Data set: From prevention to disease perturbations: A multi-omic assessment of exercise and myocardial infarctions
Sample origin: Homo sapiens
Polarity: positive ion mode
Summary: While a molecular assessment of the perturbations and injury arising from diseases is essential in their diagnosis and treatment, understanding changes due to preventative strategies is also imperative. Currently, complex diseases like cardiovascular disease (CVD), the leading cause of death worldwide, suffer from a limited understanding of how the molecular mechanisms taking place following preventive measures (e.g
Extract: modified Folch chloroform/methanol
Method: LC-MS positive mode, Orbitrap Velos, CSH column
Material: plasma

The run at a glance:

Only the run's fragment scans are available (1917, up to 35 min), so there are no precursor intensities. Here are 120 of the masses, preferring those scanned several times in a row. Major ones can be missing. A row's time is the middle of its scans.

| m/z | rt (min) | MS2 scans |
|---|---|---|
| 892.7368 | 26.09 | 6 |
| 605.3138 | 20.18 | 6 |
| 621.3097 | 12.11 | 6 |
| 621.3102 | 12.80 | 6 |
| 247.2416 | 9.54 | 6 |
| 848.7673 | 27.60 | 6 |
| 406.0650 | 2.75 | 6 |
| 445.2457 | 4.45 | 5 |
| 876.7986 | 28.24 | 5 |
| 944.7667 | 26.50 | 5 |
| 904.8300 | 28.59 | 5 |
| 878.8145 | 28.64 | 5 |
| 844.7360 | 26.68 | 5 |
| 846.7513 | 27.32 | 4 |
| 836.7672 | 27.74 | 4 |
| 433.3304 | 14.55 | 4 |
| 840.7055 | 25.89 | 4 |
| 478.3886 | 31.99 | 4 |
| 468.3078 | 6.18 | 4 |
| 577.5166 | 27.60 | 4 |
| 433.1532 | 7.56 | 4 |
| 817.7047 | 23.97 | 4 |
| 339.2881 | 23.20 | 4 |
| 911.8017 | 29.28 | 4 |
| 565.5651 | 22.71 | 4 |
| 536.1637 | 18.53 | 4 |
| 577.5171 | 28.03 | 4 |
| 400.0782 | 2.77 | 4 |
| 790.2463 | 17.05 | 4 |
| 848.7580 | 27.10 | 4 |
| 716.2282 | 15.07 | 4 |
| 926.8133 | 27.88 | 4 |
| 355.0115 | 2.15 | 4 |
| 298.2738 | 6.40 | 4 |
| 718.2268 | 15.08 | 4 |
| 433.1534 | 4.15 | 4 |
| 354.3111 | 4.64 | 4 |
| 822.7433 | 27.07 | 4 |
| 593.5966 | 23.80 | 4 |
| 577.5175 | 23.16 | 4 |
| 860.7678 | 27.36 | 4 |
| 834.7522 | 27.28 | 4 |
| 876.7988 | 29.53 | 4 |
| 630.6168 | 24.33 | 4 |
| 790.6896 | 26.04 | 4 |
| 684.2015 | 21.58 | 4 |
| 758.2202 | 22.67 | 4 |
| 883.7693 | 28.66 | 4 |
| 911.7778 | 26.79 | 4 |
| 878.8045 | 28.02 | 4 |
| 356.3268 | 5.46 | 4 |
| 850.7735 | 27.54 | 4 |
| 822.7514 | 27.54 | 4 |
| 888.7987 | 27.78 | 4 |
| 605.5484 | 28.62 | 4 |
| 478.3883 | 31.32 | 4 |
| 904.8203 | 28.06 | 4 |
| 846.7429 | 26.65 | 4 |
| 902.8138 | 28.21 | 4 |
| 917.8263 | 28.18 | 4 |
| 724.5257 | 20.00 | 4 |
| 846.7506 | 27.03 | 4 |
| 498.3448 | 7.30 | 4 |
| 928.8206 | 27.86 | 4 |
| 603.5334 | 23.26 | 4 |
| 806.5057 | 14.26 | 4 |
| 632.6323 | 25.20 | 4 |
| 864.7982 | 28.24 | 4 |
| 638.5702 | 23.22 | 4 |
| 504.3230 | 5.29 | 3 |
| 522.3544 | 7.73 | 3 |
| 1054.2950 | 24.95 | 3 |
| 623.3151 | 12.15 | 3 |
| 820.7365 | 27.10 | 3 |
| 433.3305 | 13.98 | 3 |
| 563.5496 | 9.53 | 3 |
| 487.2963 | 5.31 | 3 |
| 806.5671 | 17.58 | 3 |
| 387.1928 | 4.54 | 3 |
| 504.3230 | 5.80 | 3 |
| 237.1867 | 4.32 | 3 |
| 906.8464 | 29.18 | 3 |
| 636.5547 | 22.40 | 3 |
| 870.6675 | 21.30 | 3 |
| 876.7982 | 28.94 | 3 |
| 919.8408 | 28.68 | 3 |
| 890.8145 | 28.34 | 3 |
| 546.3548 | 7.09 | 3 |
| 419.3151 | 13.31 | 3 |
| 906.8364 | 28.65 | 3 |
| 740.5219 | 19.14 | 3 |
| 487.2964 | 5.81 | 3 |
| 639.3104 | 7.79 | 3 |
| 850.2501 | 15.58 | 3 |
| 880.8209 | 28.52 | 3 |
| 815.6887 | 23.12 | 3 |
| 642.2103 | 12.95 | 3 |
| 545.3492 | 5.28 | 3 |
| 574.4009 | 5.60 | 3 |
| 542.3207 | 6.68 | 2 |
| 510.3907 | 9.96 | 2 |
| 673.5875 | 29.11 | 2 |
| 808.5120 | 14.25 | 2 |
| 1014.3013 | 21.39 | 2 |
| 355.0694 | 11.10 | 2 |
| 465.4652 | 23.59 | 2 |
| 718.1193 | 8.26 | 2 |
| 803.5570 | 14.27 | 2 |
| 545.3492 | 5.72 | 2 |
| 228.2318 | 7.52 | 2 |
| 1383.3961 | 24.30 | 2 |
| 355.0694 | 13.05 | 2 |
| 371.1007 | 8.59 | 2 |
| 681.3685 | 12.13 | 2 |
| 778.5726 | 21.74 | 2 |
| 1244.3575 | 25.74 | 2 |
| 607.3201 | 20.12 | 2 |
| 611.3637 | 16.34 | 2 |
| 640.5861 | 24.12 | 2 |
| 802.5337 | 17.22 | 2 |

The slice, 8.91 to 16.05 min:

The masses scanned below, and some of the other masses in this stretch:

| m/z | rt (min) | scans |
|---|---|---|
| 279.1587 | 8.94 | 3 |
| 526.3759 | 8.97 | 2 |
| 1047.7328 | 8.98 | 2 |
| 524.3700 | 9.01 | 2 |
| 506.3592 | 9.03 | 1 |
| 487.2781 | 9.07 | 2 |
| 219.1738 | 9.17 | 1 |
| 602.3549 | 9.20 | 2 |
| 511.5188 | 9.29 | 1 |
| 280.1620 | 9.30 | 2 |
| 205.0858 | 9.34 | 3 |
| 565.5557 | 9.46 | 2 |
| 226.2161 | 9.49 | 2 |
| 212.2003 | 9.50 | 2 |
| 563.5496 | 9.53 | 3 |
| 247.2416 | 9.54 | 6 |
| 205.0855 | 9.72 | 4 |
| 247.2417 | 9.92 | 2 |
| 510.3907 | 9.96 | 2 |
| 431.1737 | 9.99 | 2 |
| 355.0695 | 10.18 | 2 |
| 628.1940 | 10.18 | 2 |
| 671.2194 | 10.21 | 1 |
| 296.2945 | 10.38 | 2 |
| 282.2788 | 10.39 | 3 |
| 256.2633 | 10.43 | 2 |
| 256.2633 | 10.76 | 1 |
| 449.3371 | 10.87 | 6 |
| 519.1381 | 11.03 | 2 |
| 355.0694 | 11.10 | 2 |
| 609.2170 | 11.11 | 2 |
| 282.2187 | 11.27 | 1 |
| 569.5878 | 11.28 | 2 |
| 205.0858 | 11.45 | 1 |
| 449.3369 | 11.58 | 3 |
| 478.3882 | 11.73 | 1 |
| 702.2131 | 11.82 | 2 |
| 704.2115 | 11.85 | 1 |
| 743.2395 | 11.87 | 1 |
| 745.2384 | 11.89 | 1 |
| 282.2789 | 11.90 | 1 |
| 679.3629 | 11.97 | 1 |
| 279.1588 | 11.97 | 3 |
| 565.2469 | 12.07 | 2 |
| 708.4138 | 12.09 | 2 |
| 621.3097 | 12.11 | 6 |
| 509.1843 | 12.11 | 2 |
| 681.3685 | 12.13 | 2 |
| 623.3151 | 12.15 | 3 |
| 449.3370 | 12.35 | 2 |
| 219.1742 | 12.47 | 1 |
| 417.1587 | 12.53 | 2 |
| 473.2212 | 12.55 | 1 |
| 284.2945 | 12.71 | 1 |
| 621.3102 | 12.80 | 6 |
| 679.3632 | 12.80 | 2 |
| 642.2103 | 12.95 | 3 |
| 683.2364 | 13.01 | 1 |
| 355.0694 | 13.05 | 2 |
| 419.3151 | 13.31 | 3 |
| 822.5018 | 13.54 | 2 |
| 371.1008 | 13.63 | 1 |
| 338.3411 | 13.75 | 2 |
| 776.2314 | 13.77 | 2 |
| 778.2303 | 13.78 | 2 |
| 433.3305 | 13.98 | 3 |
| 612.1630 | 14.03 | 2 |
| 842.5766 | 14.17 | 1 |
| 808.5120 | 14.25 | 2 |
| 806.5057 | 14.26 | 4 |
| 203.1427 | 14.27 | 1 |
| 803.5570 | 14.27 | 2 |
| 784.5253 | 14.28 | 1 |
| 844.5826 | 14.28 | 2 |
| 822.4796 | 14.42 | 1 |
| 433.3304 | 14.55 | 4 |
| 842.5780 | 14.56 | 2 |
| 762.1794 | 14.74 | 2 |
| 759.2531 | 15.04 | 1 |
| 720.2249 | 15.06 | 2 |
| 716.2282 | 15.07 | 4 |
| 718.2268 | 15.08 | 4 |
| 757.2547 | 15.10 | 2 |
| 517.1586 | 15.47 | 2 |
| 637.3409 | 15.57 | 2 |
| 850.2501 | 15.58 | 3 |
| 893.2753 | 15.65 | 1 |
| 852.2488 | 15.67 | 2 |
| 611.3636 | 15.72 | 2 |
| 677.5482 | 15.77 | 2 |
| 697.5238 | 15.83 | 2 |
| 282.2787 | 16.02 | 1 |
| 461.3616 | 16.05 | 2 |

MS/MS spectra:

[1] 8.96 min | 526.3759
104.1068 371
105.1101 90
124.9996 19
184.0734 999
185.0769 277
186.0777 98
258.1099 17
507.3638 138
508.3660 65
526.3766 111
The ion is C26H55NO7P+. Likely class: Glycerophospholipids. What was isolated is the M+2 isotope of that ion.

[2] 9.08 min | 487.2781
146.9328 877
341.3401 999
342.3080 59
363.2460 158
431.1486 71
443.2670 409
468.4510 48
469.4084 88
Tentative composition C23H45NaO7P+. This scan alone may not settle the call.

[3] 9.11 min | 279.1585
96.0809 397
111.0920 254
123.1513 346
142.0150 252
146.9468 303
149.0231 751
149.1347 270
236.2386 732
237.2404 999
Likely formula C16H22O4 ([M+H]+, ion C16H23O4+).

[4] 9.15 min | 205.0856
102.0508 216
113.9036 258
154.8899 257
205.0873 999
Tentative composition C12H13O3+. This scan alone may not settle the call.

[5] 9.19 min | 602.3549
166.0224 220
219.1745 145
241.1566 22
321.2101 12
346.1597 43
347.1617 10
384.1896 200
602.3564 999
Likely Cn1c(=O)n(Cc2cc(C(C)(C)C)c(O)c(C(C)(C)C)c2)c(=O)n(Cc2cc(C(C)(C)C)c(O)c(C(C)(C)C)c2)c1=O (C34H49N3O5, [M+Na]+). Likely class: Benzene and substituted derivatives.
Possible structures for C34H49N3O5 [M+Na]+ (probability): Cn1c(=O)n(Cc2cc(C(C)(C)C)c(O)c(C(C)(C)C)c2)c(=O)n(Cc2cc(C(C)(C)C)c(O)c(C(C)(C)C)c2)c1=O: 77%; other: 23%
Annotated peaks: 166.0224 C4H5N3NaO3+; 219.1745 C15H23O+ (piece *Cc1cc(C(C)(C)C)c(O)c(C(C)(C)C)c1); 241.1566 C15H22NaO+; 384.1896 C19H27N3NaO4+; 602.3564 C34H49N3NaO5+ precursor

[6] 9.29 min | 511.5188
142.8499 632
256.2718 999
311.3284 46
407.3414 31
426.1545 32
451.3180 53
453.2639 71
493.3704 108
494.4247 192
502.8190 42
Tentative composition C32H67N2O2+. This scan alone may not settle the call. Much of the strong signal is not assigned to this ion.

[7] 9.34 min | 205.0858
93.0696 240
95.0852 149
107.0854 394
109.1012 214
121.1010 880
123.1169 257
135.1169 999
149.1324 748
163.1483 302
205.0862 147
The ion is C12H13O3+.

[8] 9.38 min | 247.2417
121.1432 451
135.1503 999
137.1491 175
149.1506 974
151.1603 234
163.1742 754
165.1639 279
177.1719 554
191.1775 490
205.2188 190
The ion is C18H31+. This scan alone may not settle the call. Much of the strong signal is not assigned to this ion.

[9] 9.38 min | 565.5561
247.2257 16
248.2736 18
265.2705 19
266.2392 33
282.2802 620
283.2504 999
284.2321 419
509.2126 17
The ion is C36H71N2O2+. What was isolated is the M+2 isotope of that ion.

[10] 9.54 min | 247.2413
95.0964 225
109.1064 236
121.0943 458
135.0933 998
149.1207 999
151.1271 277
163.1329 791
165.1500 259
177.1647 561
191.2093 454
The ion is C18H31+. This scan alone may not settle the call. Much of the strong signal is not assigned to this ion.

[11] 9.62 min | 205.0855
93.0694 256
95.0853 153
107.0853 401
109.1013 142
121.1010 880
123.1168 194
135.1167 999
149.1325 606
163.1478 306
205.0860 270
The ion is C12H13O3+.

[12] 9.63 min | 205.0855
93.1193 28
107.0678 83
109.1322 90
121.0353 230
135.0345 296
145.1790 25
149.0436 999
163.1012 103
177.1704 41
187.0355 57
Tentative composition C12H13O3+. This scan alone may not settle the call. Much of the strong signal is not assigned to this ion.

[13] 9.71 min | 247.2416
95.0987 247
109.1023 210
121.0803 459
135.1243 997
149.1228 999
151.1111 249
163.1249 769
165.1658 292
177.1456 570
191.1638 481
The ion is C18H31+. This scan alone may not settle the call. Much of the strong signal is not assigned to this ion.

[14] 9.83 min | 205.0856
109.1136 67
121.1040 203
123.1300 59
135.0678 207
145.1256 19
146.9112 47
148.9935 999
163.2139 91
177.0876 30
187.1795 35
The ion is C12H13O3+. This scan alone may not settle the call. Much of the strong signal is not assigned to this ion.

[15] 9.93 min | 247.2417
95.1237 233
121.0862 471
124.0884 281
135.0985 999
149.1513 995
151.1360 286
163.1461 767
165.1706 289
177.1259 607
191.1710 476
The ion is C18H31+. This scan alone may not settle the call. Much of the strong signal is not assigned to this ion.

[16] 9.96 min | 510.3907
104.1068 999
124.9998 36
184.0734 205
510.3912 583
Probably LPC O-18:0, C26H56NO6P, as [M+H]+.
Annotated peaks: 104.1068 C5H14NO+; 184.0734 C5H15NO4P+; 510.3912 C26H57NO6P+ precursor

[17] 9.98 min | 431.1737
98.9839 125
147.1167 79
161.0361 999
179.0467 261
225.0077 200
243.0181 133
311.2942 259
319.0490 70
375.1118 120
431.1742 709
Tentative composition C20H33O6P2+.
Possible structures for C20H32O6P2 [M+H]+ (probability): COP1OCC2(CO1)COP(Oc1ccc(C(C)(C)C)cc1C(C)(C)C)OC2 (in silico): 18%; other: 82%
Annotated peaks: 147.1167 C11H15+; 161.0361 C6H10O3P+; 225.0077 C6H11O5P2+; 243.0181 C6H13O6P2+ (loss of C14H20); 319.0490 C12H17O6P2+ (loss of C8H16); 375.1118 C16H25O6P2+ (loss of C4H8); 431.1742 C20H33O6P2+ precursor

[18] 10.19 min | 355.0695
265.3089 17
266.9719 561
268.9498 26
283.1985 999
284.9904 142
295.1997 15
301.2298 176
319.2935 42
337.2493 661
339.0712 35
Likely siloxane background ion. This scan alone may not settle the call.

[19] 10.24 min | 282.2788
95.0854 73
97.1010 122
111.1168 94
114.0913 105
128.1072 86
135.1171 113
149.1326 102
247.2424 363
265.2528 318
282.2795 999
Tentatively the lipid FA 18:1 amide (C18H35NO, [M+H]+).
Annotated peaks: 95.0854 C7H11+ (loss of C11H25NO); 97.1010 C7H13+ (loss of C11H23NO); 111.1168 C8H15+ (loss of C10H21NO); 114.0913 C6H12NO+ (loss of C12H24); 128.1072 C7H14NO+ (loss of C11H22); 135.1171 C10H15+; 149.1326 C11H17+; 247.2424 C18H31+ (loss of H2O + NH3); 265.2528 C18H33O+ (loss of NH3); 282.2795 C18H36NO+ precursor

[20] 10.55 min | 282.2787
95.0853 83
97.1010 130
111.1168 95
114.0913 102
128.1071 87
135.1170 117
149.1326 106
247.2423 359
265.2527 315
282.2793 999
Tentatively the lipid FA 18:1 amide (C18H35NO, [M+H]+).
Annotated peaks: 95.0853 C7H11+ (loss of C11H25NO); 97.1010 C7H13+ (loss of C11H23NO); 111.1168 C8H15+ (loss of C10H21NO); 114.0913 C6H12NO+ (loss of C12H24); 128.1071 C7H14NO+ (loss of C11H22); 135.1170 C10H15+; 149.1326 C11H17+; 247.2423 C18H31+ (loss of H2O + NH3); 265.2527 C18H33O+ (loss of NH3); 282.2793 C18H36NO+ precursor

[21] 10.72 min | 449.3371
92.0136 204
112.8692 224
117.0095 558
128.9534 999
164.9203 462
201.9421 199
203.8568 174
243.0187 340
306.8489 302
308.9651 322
Tentative composition C26H45N2O4+. This scan alone may not settle the call.

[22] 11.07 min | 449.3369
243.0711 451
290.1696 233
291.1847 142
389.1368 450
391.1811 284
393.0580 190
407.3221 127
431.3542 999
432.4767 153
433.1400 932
Tentative composition C26H45N2O4+. This scan alone may not settle the call. Much of the strong signal is not assigned to this ion.

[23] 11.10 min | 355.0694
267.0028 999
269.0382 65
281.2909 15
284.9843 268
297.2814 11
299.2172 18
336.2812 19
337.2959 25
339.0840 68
Likely siloxane background ion. This scan alone may not settle the call.

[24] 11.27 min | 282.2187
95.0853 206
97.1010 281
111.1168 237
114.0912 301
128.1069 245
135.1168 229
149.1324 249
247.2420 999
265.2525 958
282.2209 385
By mass alone: 149.1324 C11H17+, 135.1168 C10H15+, 128.1069 C7H14NO+, 111.1168 C8H15+, 97.1010 C7H13+, 95.0853 C7H11+.

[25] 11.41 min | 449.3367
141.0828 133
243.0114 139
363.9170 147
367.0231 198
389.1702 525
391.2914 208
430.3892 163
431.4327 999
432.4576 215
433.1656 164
Tentative composition C26H45N2O4+. This scan alone may not settle the call. Much of the strong signal is not assigned to this ion.

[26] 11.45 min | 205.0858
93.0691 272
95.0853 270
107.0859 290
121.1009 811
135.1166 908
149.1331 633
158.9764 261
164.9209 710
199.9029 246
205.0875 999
The ion is C12H13O3+. This scan alone may not settle the call.

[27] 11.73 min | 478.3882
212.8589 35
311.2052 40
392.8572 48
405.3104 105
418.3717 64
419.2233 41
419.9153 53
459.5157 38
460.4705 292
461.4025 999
Tentative composition C29H52NO4+. This scan alone may not settle the call. Much of the strong signal is not assigned to this ion.

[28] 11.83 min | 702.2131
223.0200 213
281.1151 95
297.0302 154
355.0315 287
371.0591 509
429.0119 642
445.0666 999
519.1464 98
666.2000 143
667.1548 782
Likely siloxane background ion. This scan alone may not settle the call.

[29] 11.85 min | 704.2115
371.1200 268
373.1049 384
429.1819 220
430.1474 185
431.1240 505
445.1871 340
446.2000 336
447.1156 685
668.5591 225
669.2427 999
Likely siloxane background ion. This scan alone may not settle the call.

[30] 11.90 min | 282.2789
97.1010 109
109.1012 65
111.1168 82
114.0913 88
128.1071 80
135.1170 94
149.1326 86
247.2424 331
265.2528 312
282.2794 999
Tentatively the lipid FA 18:1 amide (C18H35NO, [M+H]+).
Annotated peaks: 97.1010 C7H13+ (loss of C11H23NO); 109.1012 C8H13+ (loss of C10H23NO); 111.1168 C8H15+ (loss of C10H21NO); 114.0913 C6H12NO+ (loss of C12H24); 128.1071 C7H14NO+ (loss of C11H22); 135.1170 C10H15+; 149.1326 C11H17+; 247.2424 C18H31+ (loss of H2O + NH3); 265.2528 C18H33O+ (loss of NH3); 282.2794 C18H36NO+ precursor

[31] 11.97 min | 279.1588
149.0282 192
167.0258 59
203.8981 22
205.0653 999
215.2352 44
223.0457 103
The ion is C16H23O4+. This scan alone may not settle the call. Much of the strong signal is not assigned to this ion.

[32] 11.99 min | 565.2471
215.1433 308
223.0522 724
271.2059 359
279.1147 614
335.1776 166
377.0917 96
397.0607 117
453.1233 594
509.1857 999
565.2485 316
Tentative composition C29H43O7P2+.
Annotated peaks: 215.1433 C15H19O+; 223.0522 C11H12O3P+; 271.2059 C19H27O+; 279.1147 C15H20O3P+; 335.1776 C19H28O3P+; 377.0917 C15H23O7P2+ (loss of C14H20); 397.0607 C17H19O7P2+ (loss of C12H24); 453.1233 C21H27O7P2+ (loss of C8H16); 509.1857 C25H35O7P2+ (loss of C4H8); 565.2485 C29H43O7P2+ precursor

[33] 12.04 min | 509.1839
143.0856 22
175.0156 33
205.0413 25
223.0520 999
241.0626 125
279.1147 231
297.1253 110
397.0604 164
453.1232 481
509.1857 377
Likely metal adduct ion.

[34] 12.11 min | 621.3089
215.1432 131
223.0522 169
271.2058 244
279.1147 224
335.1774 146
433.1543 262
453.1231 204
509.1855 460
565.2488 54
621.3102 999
Likely formula C33H50O7P2 ([M+H]+, ion C33H51O7P2+). Likely class: Benzene and substituted derivatives.
Annotated peaks: 215.1432 C15H19O+; 223.0522 C11H12O3P+; 271.2058 C19H27O+; 279.1147 C15H20O3P+; 335.1774 C19H28O3P+; 433.1543 C19H31O7P2+ (loss of C14H20); 453.1231 C21H27O7P2+ (loss of C12H24); 509.1855 C25H35O7P2+ (loss of C8H16); 565.2488 C29H43O7P2+ (loss of C4H8); 621.3102 C33H51O7P2+ precursor

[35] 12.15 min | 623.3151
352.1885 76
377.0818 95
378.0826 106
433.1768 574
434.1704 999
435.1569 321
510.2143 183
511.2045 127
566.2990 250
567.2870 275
Tentative composition C33H51O7P2+. What was isolated is the M+2 isotope of that ion.

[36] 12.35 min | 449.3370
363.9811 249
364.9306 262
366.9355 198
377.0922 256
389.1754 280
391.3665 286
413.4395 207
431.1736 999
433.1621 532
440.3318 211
Tentative composition C26H45N2O4+. This scan alone may not settle the call. Much of the strong signal is not assigned to this ion.

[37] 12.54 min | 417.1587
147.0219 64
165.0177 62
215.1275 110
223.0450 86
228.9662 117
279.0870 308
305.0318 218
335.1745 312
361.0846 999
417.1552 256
Tentative composition C19H31O6P2+. This scan alone may not settle the call.

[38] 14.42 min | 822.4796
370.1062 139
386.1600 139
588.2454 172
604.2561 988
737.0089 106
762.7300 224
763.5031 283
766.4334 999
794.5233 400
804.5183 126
Tentative composition C48H69KN3O6+. This ion alone may not settle the call.

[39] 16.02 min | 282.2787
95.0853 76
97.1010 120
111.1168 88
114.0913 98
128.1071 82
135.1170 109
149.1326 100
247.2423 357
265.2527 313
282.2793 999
Tentatively the lipid FA 18:1 amide (C18H35NO, [M+H]+).
Annotated peaks: 95.0853 C7H11+ (loss of C11H25NO); 97.1010 C7H13+ (loss of C11H23NO); 111.1168 C8H15+ (loss of C10H21NO); 114.0913 C6H12NO+ (loss of C12H24); 128.1071 C7H14NO+ (loss of C11H22); 135.1170 C10H15+; 149.1326 C11H17+; 247.2423 C18H31+ (loss of H2O + NH3); 265.2527 C18H33O+ (loss of NH3); 282.2793 C18H36NO+ precursor

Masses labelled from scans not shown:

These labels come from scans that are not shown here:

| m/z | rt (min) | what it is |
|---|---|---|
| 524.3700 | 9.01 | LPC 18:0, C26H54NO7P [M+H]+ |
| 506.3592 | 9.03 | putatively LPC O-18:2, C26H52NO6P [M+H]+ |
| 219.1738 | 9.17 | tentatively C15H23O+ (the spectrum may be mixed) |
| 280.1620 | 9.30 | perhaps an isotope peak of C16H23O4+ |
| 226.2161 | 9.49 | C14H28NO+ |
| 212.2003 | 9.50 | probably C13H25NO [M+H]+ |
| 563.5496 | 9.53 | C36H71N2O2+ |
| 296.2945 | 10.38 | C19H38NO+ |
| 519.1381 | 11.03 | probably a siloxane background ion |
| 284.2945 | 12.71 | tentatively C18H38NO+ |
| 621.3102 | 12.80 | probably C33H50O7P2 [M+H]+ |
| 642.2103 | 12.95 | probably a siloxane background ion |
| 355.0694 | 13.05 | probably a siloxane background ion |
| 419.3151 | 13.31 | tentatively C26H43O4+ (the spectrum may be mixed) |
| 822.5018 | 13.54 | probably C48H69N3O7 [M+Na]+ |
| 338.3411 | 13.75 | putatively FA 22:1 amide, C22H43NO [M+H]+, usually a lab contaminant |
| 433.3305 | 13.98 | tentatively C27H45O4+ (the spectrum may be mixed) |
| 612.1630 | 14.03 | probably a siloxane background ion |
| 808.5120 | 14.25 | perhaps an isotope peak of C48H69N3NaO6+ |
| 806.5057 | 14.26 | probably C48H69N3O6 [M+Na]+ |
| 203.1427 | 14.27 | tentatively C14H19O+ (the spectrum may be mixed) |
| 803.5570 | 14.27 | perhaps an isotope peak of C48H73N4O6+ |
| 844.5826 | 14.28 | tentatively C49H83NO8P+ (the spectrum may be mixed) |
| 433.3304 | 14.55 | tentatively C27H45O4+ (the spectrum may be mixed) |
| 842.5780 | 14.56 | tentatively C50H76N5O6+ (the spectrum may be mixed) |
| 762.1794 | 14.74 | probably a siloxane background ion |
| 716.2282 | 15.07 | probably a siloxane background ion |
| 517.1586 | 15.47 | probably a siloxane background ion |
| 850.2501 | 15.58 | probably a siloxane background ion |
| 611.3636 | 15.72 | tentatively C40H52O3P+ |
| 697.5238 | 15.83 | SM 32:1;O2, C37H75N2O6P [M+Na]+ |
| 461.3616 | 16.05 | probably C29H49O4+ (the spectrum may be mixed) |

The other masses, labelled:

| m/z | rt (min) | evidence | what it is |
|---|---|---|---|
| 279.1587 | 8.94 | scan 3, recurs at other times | probably C16H22O4 [M+H]+ (perhaps background, or a peak's tail) |
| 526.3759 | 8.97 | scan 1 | perhaps an isotope peak of C26H55NO7P+ |
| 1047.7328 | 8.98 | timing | probably [2M+H]+ of the molecule that gives 524.3700 (LPC 18:0) |
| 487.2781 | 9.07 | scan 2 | tentatively C23H45NaO7P+ |
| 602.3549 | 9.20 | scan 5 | likely Cn1c(=O)n(Cc2cc(C(C)(C)C)c(O)c(C(C)(C)C)c2)c(=O)n(Cc2cc(C(C)(C)C)c(O)c(C(C)(C)C)c2)c1=O, C34H49N3O5 [M+Na]+, usually a lab contaminant |
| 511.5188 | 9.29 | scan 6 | tentatively C32H67N2O2+ (the spectrum may be mixed) |
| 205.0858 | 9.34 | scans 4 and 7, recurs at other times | tentatively C12H13O3+ (perhaps background, or a peak's tail) |
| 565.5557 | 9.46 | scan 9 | perhaps an isotope peak of C36H71N2O2+ |
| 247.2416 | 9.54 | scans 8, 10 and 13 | probably C18H31+ (the spectrum may be mixed) |
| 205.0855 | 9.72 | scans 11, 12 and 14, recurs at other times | probably C12H13O3+ (perhaps background, or a peak's tail) |
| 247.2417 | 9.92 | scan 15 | probably C18H31+ (the spectrum may be mixed) |
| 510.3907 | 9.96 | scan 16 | likely LPC O-18:0, C26H56NO6P [M+H]+ |
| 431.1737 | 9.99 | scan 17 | tentatively C20H33O6P2+ |
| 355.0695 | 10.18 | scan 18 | probably a siloxane background ion |
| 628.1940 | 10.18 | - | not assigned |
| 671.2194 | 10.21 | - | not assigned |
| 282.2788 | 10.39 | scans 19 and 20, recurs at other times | tentatively FA 18:1 amide, C18H35NO [M+H]+, usually a lab contaminant (perhaps background, or a peak's tail) |
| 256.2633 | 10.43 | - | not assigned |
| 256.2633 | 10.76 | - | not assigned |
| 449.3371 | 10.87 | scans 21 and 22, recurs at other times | tentatively C26H45N2O4+ (perhaps background, or a peak's tail) |
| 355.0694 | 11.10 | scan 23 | probably a siloxane background ion |
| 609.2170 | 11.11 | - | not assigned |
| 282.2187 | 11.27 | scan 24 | not assigned |
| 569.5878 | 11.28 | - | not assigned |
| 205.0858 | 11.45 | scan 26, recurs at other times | probably C12H13O3+ (perhaps background, or a peak's tail) |
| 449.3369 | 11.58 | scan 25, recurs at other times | tentatively C26H45N2O4+ (the spectrum may be mixed) (perhaps background, or a peak's tail) |
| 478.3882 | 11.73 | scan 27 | tentatively C29H52NO4+ (the spectrum may be mixed) |
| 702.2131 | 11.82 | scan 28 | probably a siloxane background ion |
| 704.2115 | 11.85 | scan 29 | probably a siloxane background ion |
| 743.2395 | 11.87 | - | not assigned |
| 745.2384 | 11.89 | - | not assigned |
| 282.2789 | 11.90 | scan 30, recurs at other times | tentatively FA 18:1 amide, C18H35NO [M+H]+, usually a lab contaminant (perhaps background, or a peak's tail) |
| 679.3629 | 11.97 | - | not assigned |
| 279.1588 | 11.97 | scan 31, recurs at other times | probably C16H23O4+ (the spectrum may be mixed) (perhaps background, or a peak's tail) |
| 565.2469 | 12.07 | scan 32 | tentatively C29H43O7P2+ |
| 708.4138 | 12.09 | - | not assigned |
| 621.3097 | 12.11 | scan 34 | probably C33H50O7P2 [M+H]+ |
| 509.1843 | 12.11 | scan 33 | probably a metal adduct ion |
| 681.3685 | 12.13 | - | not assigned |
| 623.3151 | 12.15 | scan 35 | perhaps an isotope peak of C33H51O7P2+ |
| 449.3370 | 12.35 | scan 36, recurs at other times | tentatively C26H45N2O4+ (the spectrum may be mixed) (perhaps background, or a peak's tail) |
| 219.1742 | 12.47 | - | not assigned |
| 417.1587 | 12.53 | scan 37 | tentatively C19H31O6P2+ |
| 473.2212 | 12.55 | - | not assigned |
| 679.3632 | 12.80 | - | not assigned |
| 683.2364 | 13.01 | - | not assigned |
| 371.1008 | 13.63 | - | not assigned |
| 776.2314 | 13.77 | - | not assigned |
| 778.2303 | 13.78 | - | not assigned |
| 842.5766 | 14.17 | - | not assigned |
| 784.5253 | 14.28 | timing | probably [M+H]+ of the molecule that gives 806.5057 (C48H69N3O6) |
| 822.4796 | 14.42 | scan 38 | tentatively C48H69KN3O6+ |
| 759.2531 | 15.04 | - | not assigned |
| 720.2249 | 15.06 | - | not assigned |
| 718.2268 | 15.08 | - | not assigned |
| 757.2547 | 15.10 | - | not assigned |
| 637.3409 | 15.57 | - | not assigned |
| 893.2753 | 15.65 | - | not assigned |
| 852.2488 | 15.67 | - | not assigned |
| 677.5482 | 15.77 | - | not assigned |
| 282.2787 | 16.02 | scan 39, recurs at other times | tentatively FA 18:1 amide, C18H35NO [M+H]+, usually a lab contaminant (perhaps background, or a peak's tail) |

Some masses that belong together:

- At 9.01 min, 2 masses probably come from one molecule, LPC 18:0 (C26H54NO7P): 524.3700 [M+H]+ and 1047.7328 [2M+H]+.
- At 14.26 min, 2 masses probably come from one molecule, C48H69N3O6: 806.5057 [M+Na]+ and 784.5253 [M+H]+.